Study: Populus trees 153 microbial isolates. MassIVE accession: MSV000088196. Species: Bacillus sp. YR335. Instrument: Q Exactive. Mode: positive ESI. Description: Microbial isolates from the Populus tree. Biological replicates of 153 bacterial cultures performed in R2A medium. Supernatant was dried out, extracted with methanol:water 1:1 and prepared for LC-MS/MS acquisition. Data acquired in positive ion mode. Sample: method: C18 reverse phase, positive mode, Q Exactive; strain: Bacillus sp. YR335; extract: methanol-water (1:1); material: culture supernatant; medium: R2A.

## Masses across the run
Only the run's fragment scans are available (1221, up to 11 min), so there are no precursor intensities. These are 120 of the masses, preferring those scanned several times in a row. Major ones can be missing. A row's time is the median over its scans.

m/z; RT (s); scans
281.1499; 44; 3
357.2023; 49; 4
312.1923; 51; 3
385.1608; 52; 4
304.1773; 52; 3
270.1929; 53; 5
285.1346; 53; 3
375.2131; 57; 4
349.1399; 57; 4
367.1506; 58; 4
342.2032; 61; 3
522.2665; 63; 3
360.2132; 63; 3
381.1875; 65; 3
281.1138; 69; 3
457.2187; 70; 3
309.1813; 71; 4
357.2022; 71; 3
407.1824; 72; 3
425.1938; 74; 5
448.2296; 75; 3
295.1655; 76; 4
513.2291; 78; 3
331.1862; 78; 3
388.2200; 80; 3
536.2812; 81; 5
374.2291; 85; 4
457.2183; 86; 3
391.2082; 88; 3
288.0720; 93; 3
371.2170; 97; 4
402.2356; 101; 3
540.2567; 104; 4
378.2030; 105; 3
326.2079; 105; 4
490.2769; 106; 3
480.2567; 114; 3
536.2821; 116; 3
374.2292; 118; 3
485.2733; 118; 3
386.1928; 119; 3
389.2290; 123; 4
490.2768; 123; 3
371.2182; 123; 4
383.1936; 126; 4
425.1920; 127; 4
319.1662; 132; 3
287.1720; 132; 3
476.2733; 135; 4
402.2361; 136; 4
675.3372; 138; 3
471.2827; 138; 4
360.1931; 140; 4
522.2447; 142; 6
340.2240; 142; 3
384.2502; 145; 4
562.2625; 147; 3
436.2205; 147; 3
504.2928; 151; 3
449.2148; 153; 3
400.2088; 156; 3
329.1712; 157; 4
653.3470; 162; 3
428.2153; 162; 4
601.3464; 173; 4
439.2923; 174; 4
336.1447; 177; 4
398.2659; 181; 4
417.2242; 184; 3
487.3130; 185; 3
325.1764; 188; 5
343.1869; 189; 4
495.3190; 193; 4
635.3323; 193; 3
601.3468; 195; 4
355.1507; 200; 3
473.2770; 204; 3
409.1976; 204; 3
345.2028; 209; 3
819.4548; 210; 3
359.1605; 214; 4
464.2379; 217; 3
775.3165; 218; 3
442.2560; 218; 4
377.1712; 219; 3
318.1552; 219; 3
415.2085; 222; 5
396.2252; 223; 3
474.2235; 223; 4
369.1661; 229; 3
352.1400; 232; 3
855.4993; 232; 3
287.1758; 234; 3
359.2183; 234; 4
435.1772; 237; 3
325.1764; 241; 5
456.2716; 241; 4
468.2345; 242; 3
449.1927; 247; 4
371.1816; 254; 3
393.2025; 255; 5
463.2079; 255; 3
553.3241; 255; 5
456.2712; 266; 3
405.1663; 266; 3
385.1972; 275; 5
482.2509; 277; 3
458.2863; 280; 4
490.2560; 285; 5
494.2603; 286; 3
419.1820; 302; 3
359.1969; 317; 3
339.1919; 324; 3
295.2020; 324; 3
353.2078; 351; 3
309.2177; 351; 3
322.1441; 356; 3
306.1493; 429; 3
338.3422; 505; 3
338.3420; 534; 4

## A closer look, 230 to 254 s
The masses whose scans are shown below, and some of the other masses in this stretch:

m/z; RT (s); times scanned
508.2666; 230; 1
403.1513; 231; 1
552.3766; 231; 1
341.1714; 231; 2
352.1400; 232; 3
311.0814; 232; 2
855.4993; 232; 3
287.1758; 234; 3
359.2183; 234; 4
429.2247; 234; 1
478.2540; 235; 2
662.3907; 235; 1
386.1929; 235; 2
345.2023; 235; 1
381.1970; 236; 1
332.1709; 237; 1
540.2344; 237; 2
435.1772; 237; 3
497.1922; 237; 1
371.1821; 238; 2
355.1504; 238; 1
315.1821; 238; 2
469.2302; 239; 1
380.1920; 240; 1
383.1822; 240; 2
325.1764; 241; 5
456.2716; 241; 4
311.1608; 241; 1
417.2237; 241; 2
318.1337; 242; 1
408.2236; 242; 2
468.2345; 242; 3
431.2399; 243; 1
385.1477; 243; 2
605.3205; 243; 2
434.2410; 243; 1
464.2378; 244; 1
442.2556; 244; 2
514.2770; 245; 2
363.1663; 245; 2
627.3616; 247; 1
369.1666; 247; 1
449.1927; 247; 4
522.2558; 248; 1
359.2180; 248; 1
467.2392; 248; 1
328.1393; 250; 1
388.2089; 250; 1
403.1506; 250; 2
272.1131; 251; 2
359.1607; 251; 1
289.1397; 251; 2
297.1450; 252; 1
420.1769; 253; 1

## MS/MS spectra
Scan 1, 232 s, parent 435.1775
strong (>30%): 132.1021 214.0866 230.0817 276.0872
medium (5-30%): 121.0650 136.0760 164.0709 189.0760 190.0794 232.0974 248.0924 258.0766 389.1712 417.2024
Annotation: Ion C21H27N2O8+, likely [M+H]+ of C21H26N2O8; structure open. Likely class: Carboxylic acids and derivatives.
Assigned peaks: 121.0650 C8H9O+; 132.1021 C6H14NO2+; 136.0760 C8H10NO+; 164.0709 C9H10NO2+; 189.0760 C8H13O5+; 214.0866 C13H12NO2+; 230.0817 C13H12NO3+; 232.0974 C13H14NO3+; 248.0924 C13H14NO4+ loss of C8H13NO4; 258.0766 C14H12NO4+ loss of C7H15NO4; 276.0872 C14H14NO5+ loss of C7H13NO3; 389.1712 C20H25N2O6+ loss of CH2O2

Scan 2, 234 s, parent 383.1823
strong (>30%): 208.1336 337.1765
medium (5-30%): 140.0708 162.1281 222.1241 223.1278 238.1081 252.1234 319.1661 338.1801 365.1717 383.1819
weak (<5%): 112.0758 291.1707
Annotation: Precursor loses CH2O2 to 337.1765, CH2O2 + H2O to 319.1661. Ranked ion formulas (unconfirmed): C18H27N2O7+, score 0.62. If right, neutral C18H26N2O7, [M+H]+. Under C18H27N2O7+: assigned product ions: 365.1717 C18H25N2O6+, 337.1765 C17H25N2O5+, 319.1661 C17H23N2O4+, 291.1707 C16H23N2O3+, 252.1234 C13H18NO4+, 238.1081 C12H16NO4+, 208.1336 C12H18NO2+, 162.1281 C11H16N+, 140.0708 C7H10NO2+, 112.0758 C6H10NO+.

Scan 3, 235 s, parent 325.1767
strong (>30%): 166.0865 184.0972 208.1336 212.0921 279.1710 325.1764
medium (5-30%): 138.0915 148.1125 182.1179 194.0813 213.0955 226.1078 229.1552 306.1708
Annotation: Ion formula probably C16H25N2O5+.
Assigned peaks: 138.0915 C8H12NO+ loss of C8H13NO4; 148.1125 C10H14N+ loss of C6H11NO5; 166.0865 C9H12NO2+ loss of C7H13NO3; 182.1179 C10H16NO2+ loss of C6H9NO3; 184.0972 C9H14NO3+ loss of C7H11NO2; 194.0813 C10H12NO3+ loss of C6H13NO2; 208.1336 C12H18NO2+ loss of C4H7NO3; 212.0921 C10H14NO4+ loss of C6H11NO; 226.1078 C11H16NO4+ loss of C5H9NO; 229.1552 C11H21N2O3+ loss of C5H4O2; 279.1710 C15H23N2O3+ loss of CH2O2; 325.1764 C16H25N2O5+ precursor

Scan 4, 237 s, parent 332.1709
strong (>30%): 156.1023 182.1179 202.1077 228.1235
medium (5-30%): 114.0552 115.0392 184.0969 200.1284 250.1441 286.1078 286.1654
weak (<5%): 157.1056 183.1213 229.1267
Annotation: Ion C15H26NO7+, likely [M+H]+ of C15H25NO7; structure open.
Assigned peaks: 114.0552 C5H8NO2+; 115.0392 C5H7O3+; 156.1023 C8H14NO2+ loss of C7H12O5; 182.1179 C10H16NO2+ loss of C5H10O5; 184.0969 C9H14NO3+ loss of C6H12O4; 200.1284 C10H18NO3+ loss of C5H8O4; 202.1077 C9H16NO4+ loss of C6H10O3; 228.1235 C11H18NO4+ loss of C4H8O3; 250.1441 C14H20NO3+; 286.1654 C14H24NO5+ loss of CH2O2

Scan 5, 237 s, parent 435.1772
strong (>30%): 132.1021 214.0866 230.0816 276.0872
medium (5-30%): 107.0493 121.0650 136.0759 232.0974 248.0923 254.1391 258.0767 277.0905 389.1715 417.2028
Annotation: Ion C21H27N2O8+, likely [M+H]+ of C21H26N2O8; structure open. Likely class: Carboxylic acids and derivatives.
Assigned peaks: 107.0493 C7H7O+; 121.0650 C8H9O+; 132.1021 C6H14NO2+; 136.0759 C8H10NO+; 214.0866 C13H12NO2+; 230.0816 C13H12NO3+; 232.0974 C13H14NO3+; 248.0923 C13H14NO4+ loss of C8H13NO4; 254.1391 C13H20NO4+ loss of C8H7NO4; 258.0767 C14H12NO4+ loss of C7H15NO4; 276.0872 C14H14NO5+ loss of C7H13NO3; 389.1715 C20H25N2O6+ loss of CH2O2

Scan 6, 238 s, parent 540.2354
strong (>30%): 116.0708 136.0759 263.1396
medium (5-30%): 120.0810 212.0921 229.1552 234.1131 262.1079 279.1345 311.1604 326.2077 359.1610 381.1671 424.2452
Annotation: By mass alone: 136.0759 C8H10NO+, 116.0708 C5H10NO2+. Possible markers: 136.0759 (tyrosine immonium).

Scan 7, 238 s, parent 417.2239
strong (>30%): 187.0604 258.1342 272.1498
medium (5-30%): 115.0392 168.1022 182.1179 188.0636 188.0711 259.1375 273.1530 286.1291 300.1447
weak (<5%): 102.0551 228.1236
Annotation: Ion C19H33N2O8+, likely [M+H]+ of C19H32N2O8; structure open.
Assigned peaks: 102.0551 C4H8NO2+; 115.0392 C5H7O3+; 168.1022 C9H14NO2+; 182.1179 C10H16NO2+; 187.0604 C8H11O5+; 188.0711 C11H10NO2+; 228.1236 C11H18NO4+ loss of C8H15NO4; 258.1342 C12H20NO5+ loss of C7H13NO3; 272.1498 C13H22NO5+ loss of C6H11NO3; 286.1291 C13H20NO6+ loss of C6H13NO2; 300.1447 C14H22NO6+ loss of C5H11NO2

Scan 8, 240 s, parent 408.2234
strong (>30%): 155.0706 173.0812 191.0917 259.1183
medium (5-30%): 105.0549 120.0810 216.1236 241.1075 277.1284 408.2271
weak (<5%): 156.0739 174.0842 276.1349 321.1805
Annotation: Ion C18H34NO9+, likely [M+NH4]+ of C18H30O9; structure open.
Possible structures for C18H30O9 [M+NH4]+ (probability): 14% CCOC(=O)CC(C)OC(=O)CC(C)OC(=O)CC(C)OC(=O)CC(C)O (in silico); 3% CCCC(O)CC(=O)OC(C)CC(=O)OC(C)CC(=O)OC(C)CC(=O)O (in silico); 83% something else
Assigned peaks: 105.0549 C4H9O3+; 155.0706 C8H11O3+; 173.0812 C8H13O4+; 191.0917 C8H15O5+; 216.1236 C10H18NO4+ loss of C8H16O5; 259.1183 C12H19O6+ loss of C6H15NO3; 277.1284 C12H21O7+ loss of C6H13NO2; 408.2271 C18H34NO9+ precursor

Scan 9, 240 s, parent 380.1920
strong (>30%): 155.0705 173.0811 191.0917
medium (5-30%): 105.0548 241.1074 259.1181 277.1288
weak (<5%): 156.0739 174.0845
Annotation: Tentatively CC(O)CC(=O)OC(C)CC(=O)OC(C)CC(=O)OC(C)CC(=O)O (C16H26O9, [M+NH4]+). Likely class: Carboxylic acids and derivatives.
Possible structures for C16H26O9 [M+NH4]+ (probability): 57% CC(O)CC(=O)OC(C)CC(=O)OC(C)CC(=O)OC(C)CC(=O)O; 43% something else
Assigned peaks: 105.0548 C4H9O3+; 155.0705 C8H11O3+; 173.0811 C8H13O4+; 191.0917 C8H15O5+ loss of C8H15NO4; 259.1181 C12H19O6+ loss of C4H11NO3; 277.1288 C12H21O7+ loss of C4H9NO2

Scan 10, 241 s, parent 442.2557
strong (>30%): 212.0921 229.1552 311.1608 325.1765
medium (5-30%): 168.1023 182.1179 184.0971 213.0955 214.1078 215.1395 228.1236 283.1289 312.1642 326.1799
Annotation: Ion C21H36N3O7+, likely [M+H]+ of C21H35N3O7; structure open.
Assigned peaks: 168.1023 C9H14NO2+; 182.1179 C10H16NO2+; 184.0971 C9H14NO3+; 212.0921 C10H14NO4+; 214.1078 C10H16NO4+; 215.1395 C10H19N2O3+; 228.1236 C11H18NO4+; 229.1552 C11H21N2O3+; 283.1289 C13H19N2O5+ loss of C8H17NO2; 311.1608 C15H23N2O5+ loss of C6H13NO2; 325.1765 C16H25N2O5+ loss of C5H11NO2

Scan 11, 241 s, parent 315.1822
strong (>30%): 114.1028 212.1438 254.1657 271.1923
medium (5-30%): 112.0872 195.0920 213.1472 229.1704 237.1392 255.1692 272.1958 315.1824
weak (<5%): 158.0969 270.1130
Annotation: Precursor loses CO2 to 271.1923. By mass alone: 114.1028 C5H12N3+, 112.0872 C5H10N3+. Ranked ion formulas (unconfirmed): C17H23N4O2+, score 0.37.

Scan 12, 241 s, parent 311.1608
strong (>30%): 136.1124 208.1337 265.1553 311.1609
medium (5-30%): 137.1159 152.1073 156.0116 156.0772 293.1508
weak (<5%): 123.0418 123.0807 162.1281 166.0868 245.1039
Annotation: Ion formula probably C15H23N2O5+.
Assigned peaks: 136.1124 C9H14N+ loss of C6H9NO5; 152.1073 C9H14NO+ loss of C6H9NO4; 166.0868 C9H12NO2+ loss of C6H11NO3; 208.1337 C12H18NO2+ loss of C3H5NO3; 265.1553 C14H21N2O3+ loss of CH2O2; 293.1508 C15H21N2O4+ loss of H2O; 311.1609 C15H23N2O5+ precursor

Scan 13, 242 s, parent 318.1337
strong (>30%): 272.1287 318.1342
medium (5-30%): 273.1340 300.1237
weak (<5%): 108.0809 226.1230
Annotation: Ion C17H20NO5+, likely [M+H]+ of C17H19NO5; structure open.
Possible structures for C17H19NO5 [M+H]+ (probability): 17% O=C(O)C(Cc1ccc(O)cc1)N1C(=O)C2CCCCC2C1=O; 83% something else
Assigned peaks: 108.0809 C7H10N+; 272.1287 C16H18NO3+ loss of CH2O2; 300.1237 C17H18NO4+ loss of H2O; 318.1342 C17H20NO5+ precursor

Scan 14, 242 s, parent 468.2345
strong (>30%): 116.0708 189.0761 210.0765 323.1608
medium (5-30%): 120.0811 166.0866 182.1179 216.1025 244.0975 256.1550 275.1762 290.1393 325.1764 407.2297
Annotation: Ion formula probably C22H34N3O8+. A better scan would help confirm this.
Assigned peaks: 116.0708 C5H10NO2+; 166.0866 C9H12NO2+; 182.1179 C10H16NO2+; 189.0761 C8H13O5+; 210.0765 C10H12NO4+; 216.1025 C13H14NO2+; 244.0975 C14H14NO3+; 256.1550 C13H22NO4+; 275.1762 C16H23N2O2+ loss of C6H11NO6; 290.1393 C16H20NO4+ loss of C6H14N2O4; 323.1608 C16H23N2O5+ loss of C6H11NO3; 325.1764 C16H25N2O5+ loss of C6H9NO3

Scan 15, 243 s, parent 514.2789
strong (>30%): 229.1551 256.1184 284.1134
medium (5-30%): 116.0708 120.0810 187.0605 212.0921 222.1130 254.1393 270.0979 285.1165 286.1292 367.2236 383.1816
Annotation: By mass alone: 116.0708 C5H10NO2+.

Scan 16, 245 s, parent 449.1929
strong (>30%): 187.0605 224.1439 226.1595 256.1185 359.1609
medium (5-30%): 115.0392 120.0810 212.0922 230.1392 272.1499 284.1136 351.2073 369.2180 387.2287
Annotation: Ion C22H29N2O8+, likely [M+H]+ of C22H28N2O8; structure open. A better scan would help confirm this.
Assigned peaks: 115.0392 C5H7O3+; 187.0605 C8H11O5+; 212.0922 C10H14NO4+; 224.1439 C16H18N+; 226.1595 C16H20N+; 230.1392 C11H20NO4+; 256.1185 C12H18NO5+ loss of C10H11NO3; 272.1499 C13H22NO5+ loss of C9H7NO3; 284.1136 C13H18NO6+ loss of C9H11NO2; 359.1609 C19H23N2O5+ loss of C3H6O3

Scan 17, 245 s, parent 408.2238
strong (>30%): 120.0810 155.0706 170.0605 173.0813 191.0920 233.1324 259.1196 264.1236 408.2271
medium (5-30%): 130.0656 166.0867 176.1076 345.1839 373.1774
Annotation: Ion formula probably C18H34NO9+. A better scan would help confirm this.
Assigned peaks: 155.0706 C8H11O3+; 166.0867 C9H12NO2+; 170.0605 C11H8NO+; 173.0813 C8H13O4+; 176.1076 C11H14NO+; 191.0920 C8H15O5+; 259.1196 C15H17NO3+•; 408.2271 C18H34NO9+ precursor

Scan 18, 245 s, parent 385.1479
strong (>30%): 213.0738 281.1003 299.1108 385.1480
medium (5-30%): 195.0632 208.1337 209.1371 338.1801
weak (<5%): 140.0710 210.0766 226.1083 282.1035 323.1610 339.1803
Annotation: Comes out with scan 9, and together they fit one molecule, C16H26O9, as [M+NH4]+ there and [M+Na]+ here. So this ion is probably C16H26NaO9+.
Possible structures for C16H26O9 [M+Na]+ (probability): 37% CC(O)CC(=O)OC(C)CC(=O)OC(C)CC(=O)OC(C)CC(=O)O; 3% CC(=O)CC(=O)OCC(CCOC(=O)CC(C)O)OC(=O)CC(C)O; 60% something else
Assigned peaks: 195.0632 C8H12NaO4+ loss of C8H14O5; 213.0738 C8H14NaO5+ loss of C8H12O4; 281.1003 C12H18NaO6+ loss of C4H8O3; 299.1108 C12H20NaO7+ loss of C4H6O2; 385.1480 C16H26NaO9+ precursor

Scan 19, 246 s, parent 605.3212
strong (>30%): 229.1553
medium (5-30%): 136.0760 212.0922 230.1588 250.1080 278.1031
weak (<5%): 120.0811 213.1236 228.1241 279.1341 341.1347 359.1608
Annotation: Ion formula probably C30H45N4O9+.
Assigned peaks: 136.0760 C8H10NO+; 212.0922 C10H14NO4+; 229.1553 C11H21N2O3+; 250.1080 C13H16NO4+; 278.1031 C14H16NO5+; 279.1341 C14H19N2O4+; 341.1347 C15H21N2O7+

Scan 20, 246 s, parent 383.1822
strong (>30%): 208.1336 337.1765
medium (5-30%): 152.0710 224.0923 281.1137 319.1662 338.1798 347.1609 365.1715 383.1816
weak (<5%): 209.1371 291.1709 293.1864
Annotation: Precursor loses CH2O2 to 337.1765. Ranked ion formulas (unconfirmed): C18H27N2O7+, score 0.84. If right, neutral C18H26N2O7, [M+H]+. Under C18H27N2O7+: assigned ions: 365.1715 C18H25N2O6+, 347.1609 C18H23N2O5+, 337.1765 C17H25N2O5+, 319.1662 C17H23N2O4+, 293.1864 C16H25N2O3+, 291.1709 C16H23N2O3+, 281.1137 C13H17N2O5+, 224.0923 C11H14NO4+, 208.1336 C12H18NO2+, 152.0710 C8H10NO2+.

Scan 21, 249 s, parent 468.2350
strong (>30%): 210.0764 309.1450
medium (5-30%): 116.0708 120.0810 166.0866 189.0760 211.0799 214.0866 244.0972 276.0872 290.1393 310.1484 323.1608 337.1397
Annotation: Ion formula probably C22H34N3O8+. A better scan would help confirm this.
Assigned peaks: 116.0708 C5H10NO2+; 166.0866 C9H12NO2+; 189.0760 C8H13O5+; 210.0764 C10H12NO4+; 214.0866 C13H12NO2+; 244.0972 C14H14NO3+; 276.0872 C14H14NO5+ loss of C8H20N2O3; 290.1393 C16H20NO4+ loss of C6H14N2O4; 309.1450 C15H21N2O5+ loss of C7H13NO3; 323.1608 C16H23N2O5+ loss of C6H11NO3; 337.1397 C16H21N2O6+ loss of C6H13NO2

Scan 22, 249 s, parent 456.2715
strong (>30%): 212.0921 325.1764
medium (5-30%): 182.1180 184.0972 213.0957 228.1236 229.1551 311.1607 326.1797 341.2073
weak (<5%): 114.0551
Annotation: Ion C22H38N3O7+, likely [M+H]+ of C22H37N3O7; structure open. Likely class: Carboxylic acids and derivatives.
Assigned peaks: 182.1180 C10H16NO2+; 184.0972 C9H14NO3+; 212.0921 C10H14NO4+; 228.1236 C11H18NO4+; 229.1551 C11H21N2O3+; 311.1607 C15H23N2O5+ loss of C7H15NO2; 325.1764 C16H25N2O5+ loss of C6H13NO2; 341.2073 C17H29N2O5+ loss of C5H9NO2

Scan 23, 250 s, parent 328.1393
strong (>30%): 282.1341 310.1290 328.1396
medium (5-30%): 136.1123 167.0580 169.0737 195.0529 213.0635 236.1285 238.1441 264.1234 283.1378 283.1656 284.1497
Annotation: Ion C15H22NO7+, likely [M+H]+ of C15H21NO7; structure open. Likely class: Carboxylic acids and derivatives.
Assigned peaks: 136.1123 C9H14N+ loss of C6H8O7; 167.0580 C8H9NO3+•; 169.0737 C8H11NO3+•; 213.0635 C9H11NO5+•; 236.1285 C13H18NO3+ loss of C2H4O4; 238.1441 C13H20NO3+ loss of C2H2O4; 264.1234 C14H18NO4+ loss of CH2O2 + H2O; 282.1341 C14H20NO5+ loss of CH2O2; 284.1497 C14H22NO5+ loss of CO2; 310.1290 C15H20NO6+ loss of H2O; 328.1396 C15H22NO7+ precursor

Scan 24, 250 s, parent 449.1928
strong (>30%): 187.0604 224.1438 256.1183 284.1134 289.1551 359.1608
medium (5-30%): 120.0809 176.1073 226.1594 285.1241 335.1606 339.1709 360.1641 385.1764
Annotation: Ion C22H29N2O8+, likely [M+H]+ of C22H28N2O8; structure open. A better scan would help confirm this.
Assigned peaks: 176.1073 C11H14NO+; 187.0604 C8H11O5+; 224.1438 C16H18N+; 226.1594 C16H20N+; 256.1183 C12H18NO5+ loss of C10H11NO3; 284.1134 C13H18NO6+ loss of C9H11NO2; 285.1241 C16H17N2O3+ loss of C6H12O5; 289.1551 C16H21N2O3+ loss of C6H8O5; 335.1606 C17H23N2O5+ loss of C5H6O3; 339.1709 C20H23N2O3+ loss of C2H6O5; 359.1608 C19H23N2O5+ loss of C3H6O3; 385.1764 C21H25N2O5+ loss of CH2O2 + H2O

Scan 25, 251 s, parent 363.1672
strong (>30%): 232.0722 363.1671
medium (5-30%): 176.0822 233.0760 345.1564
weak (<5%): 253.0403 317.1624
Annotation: Ion formula probably C17H23N4O5+.
Assigned peaks: 176.0822 C9H10N3O+ loss of C8H13NO4; 232.0722 C11H10N3O3+ loss of C6H13NO2; 345.1564 C17H21N4O4+ loss of H2O; 363.1671 C17H23N4O5+ precursor

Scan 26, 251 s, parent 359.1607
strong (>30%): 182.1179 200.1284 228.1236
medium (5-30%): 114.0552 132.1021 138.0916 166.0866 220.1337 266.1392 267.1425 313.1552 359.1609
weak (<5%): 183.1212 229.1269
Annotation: Ion formula probably C19H23N2O5+.
Assigned peaks: 114.0552 C5H8NO2+; 132.1021 C6H14NO2+; 138.0916 C8H12NO+; 166.0866 C9H12NO2+ loss of C10H11NO3; 182.1179 C10H16NO2+ loss of C9H7NO3; 200.1284 C10H18NO3+ loss of C9H5NO2; 220.1337 C13H18NO2+ loss of C6H5NO3; 228.1236 C11H18NO4+ loss of C8H5NO; 266.1392 C14H20NO4+ loss of C5H3NO; 313.1552 C18H21N2O3+ loss of CH2O2; 359.1609 C19H23N2O5+ precursor

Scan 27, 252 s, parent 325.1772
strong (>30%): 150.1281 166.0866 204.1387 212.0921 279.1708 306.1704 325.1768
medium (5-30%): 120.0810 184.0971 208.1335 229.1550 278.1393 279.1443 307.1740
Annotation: Ion formula probably C16H25N2O5+. A better scan would help confirm this.
Assigned peaks: 150.1281 C10H16N+ loss of C6H9NO5; 166.0866 C9H12NO2+ loss of C7H13NO3; 184.0971 C9H14NO3+ loss of C7H11NO2; 204.1387 C13H18NO+ loss of C3H7NO4; 208.1335 C12H18NO2+ loss of C4H7NO3; 212.0921 C10H14NO4+ loss of C6H11NO; 229.1550 C11H21N2O3+ loss of C5H4O2; 278.1393 C15H20NO4+ loss of CH5NO; 279.1708 C15H23N2O3+ loss of CH2O2; 325.1768 C16H25N2O5+ precursor

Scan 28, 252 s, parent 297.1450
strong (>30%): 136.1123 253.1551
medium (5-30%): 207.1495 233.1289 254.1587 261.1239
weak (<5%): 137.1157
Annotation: Precursor loses CO2 to 253.1551, CH2O2 + H2O to 233.1289. Ranked ion formulas (unconfirmed): C14H21N2O5+, score 0.76. If right, neutral C14H20N2O5, [M+H]+. Under C14H21N2O5+: fragment formulas: 261.1239 C14H17N2O3+, 253.1551 C13H21N2O3+, 233.1289 C13H17N2O2+, 207.1495 C12H19N2O+, 136.1123 C9H14N+.

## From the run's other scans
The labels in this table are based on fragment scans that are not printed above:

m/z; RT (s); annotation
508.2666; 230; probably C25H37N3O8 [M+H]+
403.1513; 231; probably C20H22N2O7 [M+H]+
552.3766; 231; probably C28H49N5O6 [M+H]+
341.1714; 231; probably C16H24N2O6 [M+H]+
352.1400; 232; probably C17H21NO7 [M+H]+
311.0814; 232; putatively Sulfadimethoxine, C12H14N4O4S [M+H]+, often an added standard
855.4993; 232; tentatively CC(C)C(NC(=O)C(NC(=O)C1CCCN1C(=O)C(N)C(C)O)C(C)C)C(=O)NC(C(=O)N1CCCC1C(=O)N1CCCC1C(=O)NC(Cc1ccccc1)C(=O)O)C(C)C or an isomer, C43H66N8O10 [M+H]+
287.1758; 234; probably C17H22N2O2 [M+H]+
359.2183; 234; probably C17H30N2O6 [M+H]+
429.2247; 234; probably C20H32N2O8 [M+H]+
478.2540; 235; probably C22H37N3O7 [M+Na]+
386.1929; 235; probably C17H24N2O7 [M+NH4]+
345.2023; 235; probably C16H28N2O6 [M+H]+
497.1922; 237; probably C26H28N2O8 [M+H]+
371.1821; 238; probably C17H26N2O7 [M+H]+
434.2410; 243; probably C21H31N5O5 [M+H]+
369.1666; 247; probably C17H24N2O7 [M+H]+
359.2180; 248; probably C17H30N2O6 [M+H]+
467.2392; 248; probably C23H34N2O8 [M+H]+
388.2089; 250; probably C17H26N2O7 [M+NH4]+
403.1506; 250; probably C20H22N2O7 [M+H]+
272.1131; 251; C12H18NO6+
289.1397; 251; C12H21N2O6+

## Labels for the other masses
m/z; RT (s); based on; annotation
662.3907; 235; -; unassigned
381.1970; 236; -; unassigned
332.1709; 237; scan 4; probably C15H25NO7 [M+H]+
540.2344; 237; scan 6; unassigned
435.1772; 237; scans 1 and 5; probably C21H26N2O8 [M+H]+
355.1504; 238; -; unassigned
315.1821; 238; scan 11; unassigned
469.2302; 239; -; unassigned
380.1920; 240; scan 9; tentatively CC(O)CC(=O)OC(C)CC(=O)OC(C)CC(=O)OC(C)CC(=O)O, C16H26O9 [M+NH4]+
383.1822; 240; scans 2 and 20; unassigned
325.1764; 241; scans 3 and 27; tentatively C16H25N2O5+
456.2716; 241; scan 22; probably C22H37N3O7 [M+H]+
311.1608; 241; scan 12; tentatively C15H23N2O5+
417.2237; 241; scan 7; probably C19H32N2O8 [M+H]+
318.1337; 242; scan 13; probably C17H19NO5 [M+H]+
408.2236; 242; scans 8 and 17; probably C18H30O9 [M+NH4]+
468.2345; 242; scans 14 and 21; tentatively C22H34N3O8+
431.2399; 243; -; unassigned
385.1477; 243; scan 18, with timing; probably [M+Na]+ of the molecule that gives 380.1920 (C16H26O9)
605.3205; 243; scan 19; tentatively C30H45N4O9+
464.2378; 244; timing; probably [M+Na]+ of the molecule that gives 442.2556 (C21H35N3O7)
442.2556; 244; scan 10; probably C21H35N3O7 [M+H]+
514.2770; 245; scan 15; unassigned
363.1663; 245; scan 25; tentatively C17H23N4O5+
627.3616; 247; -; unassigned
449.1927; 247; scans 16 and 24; probably C22H28N2O8 [M+H]+
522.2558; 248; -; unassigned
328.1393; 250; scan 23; probably C15H21NO7 [M+H]+
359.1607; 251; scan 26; tentatively C19H23N2O5+
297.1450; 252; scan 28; unassigned
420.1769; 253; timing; probably [M+NH4]+ of the molecule that gives 403.1506 (C20H22N2O7)

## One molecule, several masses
- At 240 s, 2 masses probably come from one molecule, tentatively CC(O)CC(=O)OC(C)CC(=O)OC(C)CC(=O)OC(C)CC(=O)O (C16H26O9): 380.1920 [M+NH4]+ and 385.1477 [M+Na]+.
- At 244 s, 2 masses probably come from one molecule, C21H35N3O7: 442.2556 [M+H]+ and 464.2378 [M+Na]+.
- At 250 s, 2 masses probably come from one molecule, C20H22N2O7: 403.1506 [M+H]+ and 420.1769 [M+NH4]+.